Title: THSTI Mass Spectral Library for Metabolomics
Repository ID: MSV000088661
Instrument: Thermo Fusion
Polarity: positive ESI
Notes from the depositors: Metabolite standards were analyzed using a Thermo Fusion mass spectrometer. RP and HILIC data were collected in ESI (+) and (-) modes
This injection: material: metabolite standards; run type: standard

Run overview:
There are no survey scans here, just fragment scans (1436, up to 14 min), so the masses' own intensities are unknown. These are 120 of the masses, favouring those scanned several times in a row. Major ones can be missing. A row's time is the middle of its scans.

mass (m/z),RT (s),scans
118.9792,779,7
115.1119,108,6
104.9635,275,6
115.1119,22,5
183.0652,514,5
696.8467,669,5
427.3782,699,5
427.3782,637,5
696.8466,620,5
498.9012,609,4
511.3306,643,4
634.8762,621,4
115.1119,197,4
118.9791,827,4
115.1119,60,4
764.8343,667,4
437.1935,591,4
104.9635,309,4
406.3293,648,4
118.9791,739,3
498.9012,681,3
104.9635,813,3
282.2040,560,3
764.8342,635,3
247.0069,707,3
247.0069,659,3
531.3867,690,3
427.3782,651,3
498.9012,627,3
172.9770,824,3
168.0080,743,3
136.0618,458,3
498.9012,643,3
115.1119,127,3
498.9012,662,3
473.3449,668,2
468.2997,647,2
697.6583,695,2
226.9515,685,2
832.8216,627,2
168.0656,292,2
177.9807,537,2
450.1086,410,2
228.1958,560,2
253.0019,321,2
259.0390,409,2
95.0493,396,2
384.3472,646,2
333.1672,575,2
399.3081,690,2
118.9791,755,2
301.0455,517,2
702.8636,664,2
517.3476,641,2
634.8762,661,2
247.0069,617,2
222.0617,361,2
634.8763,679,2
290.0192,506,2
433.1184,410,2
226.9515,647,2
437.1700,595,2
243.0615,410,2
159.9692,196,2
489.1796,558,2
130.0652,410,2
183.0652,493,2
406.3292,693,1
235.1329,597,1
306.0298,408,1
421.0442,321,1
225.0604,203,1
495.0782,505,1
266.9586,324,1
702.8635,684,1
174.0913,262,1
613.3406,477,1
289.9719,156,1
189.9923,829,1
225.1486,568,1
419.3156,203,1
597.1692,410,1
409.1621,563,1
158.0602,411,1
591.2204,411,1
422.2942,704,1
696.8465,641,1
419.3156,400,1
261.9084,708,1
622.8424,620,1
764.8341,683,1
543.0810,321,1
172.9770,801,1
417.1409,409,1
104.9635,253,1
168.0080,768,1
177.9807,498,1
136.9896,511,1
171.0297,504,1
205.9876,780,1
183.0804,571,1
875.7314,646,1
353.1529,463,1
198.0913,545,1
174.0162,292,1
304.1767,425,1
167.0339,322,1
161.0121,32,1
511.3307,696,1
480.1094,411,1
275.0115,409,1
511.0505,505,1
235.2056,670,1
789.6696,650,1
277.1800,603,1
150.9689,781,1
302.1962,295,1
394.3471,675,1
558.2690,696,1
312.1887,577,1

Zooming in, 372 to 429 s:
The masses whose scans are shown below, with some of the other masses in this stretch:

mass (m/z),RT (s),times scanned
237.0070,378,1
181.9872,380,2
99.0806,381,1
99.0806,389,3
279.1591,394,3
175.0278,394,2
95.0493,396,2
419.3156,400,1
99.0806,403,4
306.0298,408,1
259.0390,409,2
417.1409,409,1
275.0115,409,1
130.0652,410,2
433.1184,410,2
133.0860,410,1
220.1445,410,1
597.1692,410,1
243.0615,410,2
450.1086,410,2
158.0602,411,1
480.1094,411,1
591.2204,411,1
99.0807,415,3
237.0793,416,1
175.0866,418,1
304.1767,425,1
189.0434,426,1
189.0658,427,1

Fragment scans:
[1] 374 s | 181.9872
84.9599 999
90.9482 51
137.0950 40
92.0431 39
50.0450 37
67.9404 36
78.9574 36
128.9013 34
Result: Reads as inorganic or metal-containing ion. Confidence 0.65.

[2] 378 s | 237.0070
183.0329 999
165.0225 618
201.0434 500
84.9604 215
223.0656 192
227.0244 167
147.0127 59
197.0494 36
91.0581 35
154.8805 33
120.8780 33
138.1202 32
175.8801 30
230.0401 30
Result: Probably not a sample metabolite as such: calcium adduct ion, CaC9H9O5+. Confidence 0.73.

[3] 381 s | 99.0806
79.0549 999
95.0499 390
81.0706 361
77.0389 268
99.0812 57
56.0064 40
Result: Ion C6H11O+, likely [M+H]+ of C6H10O; structure open.

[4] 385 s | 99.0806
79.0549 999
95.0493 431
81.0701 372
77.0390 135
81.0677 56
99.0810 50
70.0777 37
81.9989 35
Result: Ion C6H11O+, likely [M+H]+ of C6H10O; structure open.

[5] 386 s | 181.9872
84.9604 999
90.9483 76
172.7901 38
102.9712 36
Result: Reads as inorganic or metal-containing ion. This scan alone may not settle the call. Confidence 0.78.

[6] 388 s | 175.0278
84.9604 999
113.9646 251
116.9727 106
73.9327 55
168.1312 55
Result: Reads as inorganic or metal-containing ion. This scan alone may not settle the call. Confidence 0.78.

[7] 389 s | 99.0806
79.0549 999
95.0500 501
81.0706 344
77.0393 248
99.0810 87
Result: Ion C6H11O+, likely [M+H]+ of C6H10O; structure open.

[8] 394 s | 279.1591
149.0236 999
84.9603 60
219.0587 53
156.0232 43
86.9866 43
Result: Ion C16H23O4+, likely [M+H]+ of C16H22O4; structure open. Confidence 0.84. Class: Benzene and substituted derivatives.
Chance of each structure for C16H22O4 [M+H]+: Dibutyl phthalate, CCCCOC(=O)c1ccccc1C(=O)OCCCC 34% | Diisobutyl phthalate, CC(C)COC(=O)c1ccccc1C(=O)OCC(C)C 8% | Octyl hydrogen phthalate, CCCCCCCCOC(=O)c1ccccc1C(=O)O 6% | MEHP, CCCCC(CC)COC(=O)c1ccccc1C(=O)O 5% | other 47%
Annotated peaks: 149.0236: C8H5O3+

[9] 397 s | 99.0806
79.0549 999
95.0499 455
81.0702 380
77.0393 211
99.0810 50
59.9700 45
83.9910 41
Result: Ion C6H11O+, likely [M+H]+ of C6H10O; structure open.

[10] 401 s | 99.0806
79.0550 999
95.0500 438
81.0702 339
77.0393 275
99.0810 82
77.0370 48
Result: Ion C6H11O+, likely [M+H]+ of C6H10O; structure open.

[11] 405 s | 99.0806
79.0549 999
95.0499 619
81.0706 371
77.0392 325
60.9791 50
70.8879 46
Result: Ion C6H11O+, likely [M+H]+ of C6H10O; structure open.

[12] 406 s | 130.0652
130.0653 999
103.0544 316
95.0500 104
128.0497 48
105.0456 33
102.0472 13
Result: Quinoline, C9H7N, [M+H]+, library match (level 2). SMILES c1ccc2ncccc2c1 Ambiguous: Isoquinoline (c1ccc2cnccc2c1) fits too.
Annotated peaks: 103.0544: C8H7+ | 130.0653: C9H8N+ (precursor)

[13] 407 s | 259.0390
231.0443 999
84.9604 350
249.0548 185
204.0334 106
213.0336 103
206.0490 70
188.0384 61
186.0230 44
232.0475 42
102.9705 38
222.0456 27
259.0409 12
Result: Probably not a sample metabolite as such: calcium adduct ion, CaC11H11N2O3+. Confidence 0.83.

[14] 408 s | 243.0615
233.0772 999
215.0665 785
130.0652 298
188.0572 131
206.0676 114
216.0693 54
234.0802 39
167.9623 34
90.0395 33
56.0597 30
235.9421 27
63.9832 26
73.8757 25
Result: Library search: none. No formula scored well. Precursor loses CO to 215.0665.

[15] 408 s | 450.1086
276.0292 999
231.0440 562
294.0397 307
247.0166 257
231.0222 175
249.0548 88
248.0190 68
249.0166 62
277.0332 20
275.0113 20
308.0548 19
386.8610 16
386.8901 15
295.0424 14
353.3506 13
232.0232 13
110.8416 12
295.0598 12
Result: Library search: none. No formula scored well.

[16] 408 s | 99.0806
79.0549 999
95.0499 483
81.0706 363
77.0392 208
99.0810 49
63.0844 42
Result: Ion C6H11O+, likely [M+H]+ of C6H10O; structure open.

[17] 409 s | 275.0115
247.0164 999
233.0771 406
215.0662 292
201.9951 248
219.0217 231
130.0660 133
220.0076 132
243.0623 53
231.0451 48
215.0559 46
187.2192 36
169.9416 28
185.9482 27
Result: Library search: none. No formula scored well. Precursor loses CO to 247.0164.

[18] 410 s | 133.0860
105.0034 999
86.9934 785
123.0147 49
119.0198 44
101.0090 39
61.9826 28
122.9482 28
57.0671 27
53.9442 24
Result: Best ion formula, uncertain: C6H13O3+. Much of the strong signal is not assigned to this ion.

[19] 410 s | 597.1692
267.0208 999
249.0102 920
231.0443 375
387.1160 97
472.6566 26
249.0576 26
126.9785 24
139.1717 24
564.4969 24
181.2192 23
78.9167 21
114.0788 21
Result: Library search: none. Ranked ion formulas (unconfirmed): C27H30N2NaO12+ 0.49.

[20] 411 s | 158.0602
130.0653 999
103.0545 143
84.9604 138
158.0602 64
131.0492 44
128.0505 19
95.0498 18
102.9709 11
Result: Composition C10H8NO+; not identified further. Confidence 1.00.
Annotated peaks: 103.0545: C8H7+ | 130.0653: C9H8N+ | 131.0492: C9H7O+ | 158.0602: C10H8NO+ (precursor)

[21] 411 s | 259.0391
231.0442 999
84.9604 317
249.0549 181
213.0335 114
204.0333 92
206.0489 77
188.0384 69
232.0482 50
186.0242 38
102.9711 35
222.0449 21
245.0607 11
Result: Probably not a sample metabolite as such: calcium adduct ion, CaC11H11N2O3+. Confidence 0.83.

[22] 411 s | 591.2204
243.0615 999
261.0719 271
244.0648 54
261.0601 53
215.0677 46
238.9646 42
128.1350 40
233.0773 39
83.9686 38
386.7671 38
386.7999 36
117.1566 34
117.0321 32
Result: Best ion formula, uncertain: C31H36NaO10+.

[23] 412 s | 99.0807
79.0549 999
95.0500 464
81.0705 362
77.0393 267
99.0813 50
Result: Ion C6H11O+, likely [M+H]+ of C6H10O; structure open.

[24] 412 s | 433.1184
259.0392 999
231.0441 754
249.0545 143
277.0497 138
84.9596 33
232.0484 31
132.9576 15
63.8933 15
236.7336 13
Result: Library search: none. Ranked ion formulas (unconfirmed): C19H21N4O6S+ 0.12.

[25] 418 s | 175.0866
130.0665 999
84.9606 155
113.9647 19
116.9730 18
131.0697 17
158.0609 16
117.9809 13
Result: Best ion formula, uncertain: C10H11N2O+. May be an in-source fragment. Confidence 0.54.
Annotated peaks: 130.0665: C9H8N+

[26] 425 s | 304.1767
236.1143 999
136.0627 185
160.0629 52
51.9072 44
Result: Ion C15H22N5O2+, likely [M+H]+ of C15H21N5O2; structure open. Confidence 0.79. Class: Imidazopyrimidines.
Annotated peaks: 136.0627: C5H6N5+ | 160.0629: C7H6N5+ | 236.1143: C10H14N5O2+

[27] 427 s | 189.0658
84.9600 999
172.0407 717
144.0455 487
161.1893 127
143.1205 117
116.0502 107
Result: Ion C10H9N2O2+, likely [M+H]+ of C10H8N2O2; structure open. Confidence 0.73.
Chance of each structure for C10H8N2O2 [M+H]+: 4-oxo-1,4-dihydroquinoline-3-carboxamide, NC(=O)c1c[nH]c2ccccc2c1=O 11% | other 89%
Annotated peaks: 116.0502: C8H6N+ | 144.0455: C9H6NO+ | 172.0407: C10H6NO2+

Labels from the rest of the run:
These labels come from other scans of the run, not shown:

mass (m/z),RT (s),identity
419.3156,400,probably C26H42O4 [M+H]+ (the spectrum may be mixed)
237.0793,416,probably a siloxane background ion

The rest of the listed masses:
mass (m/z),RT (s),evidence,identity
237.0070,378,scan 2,probably a calcium adduct ion
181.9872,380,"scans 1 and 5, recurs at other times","probably an inorganic or metal-containing ion (perhaps background, or a peak's tail)"
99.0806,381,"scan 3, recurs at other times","probably C6H10O [M+H]+ (perhaps background, or a peak's tail)"
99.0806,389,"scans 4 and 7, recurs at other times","probably C6H10O [M+H]+ (perhaps background, or a peak's tail)"
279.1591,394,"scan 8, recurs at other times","probably C16H22O4 [M+H]+ (perhaps background, or a peak's tail)"
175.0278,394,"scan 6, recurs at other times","probably an inorganic or metal-containing ion (perhaps background, or a peak's tail)"
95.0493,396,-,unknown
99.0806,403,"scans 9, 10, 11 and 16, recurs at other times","probably C6H10O [M+H]+ (perhaps background, or a peak's tail)"
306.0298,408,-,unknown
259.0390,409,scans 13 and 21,probably a calcium adduct ion
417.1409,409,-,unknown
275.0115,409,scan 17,unknown
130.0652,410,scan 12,"putatively Quinoline or an isomer, C9H7N [M+H]+"
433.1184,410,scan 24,unknown
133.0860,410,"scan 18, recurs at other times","tentatively C6H13O3+ (the spectrum may be mixed) (perhaps background, or a peak's tail)"
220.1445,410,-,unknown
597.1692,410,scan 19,unknown
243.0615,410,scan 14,unknown
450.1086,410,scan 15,unknown
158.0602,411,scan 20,C10H8NO+
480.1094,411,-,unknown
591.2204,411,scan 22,tentatively C31H36NaO10+
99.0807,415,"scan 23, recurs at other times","probably C6H10O [M+H]+ (perhaps background, or a peak's tail)"
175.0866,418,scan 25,tentatively C10H11N2O+
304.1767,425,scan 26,probably C15H21N5O2 [M+H]+
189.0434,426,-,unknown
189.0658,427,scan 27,probably C10H8N2O2 [M+H]+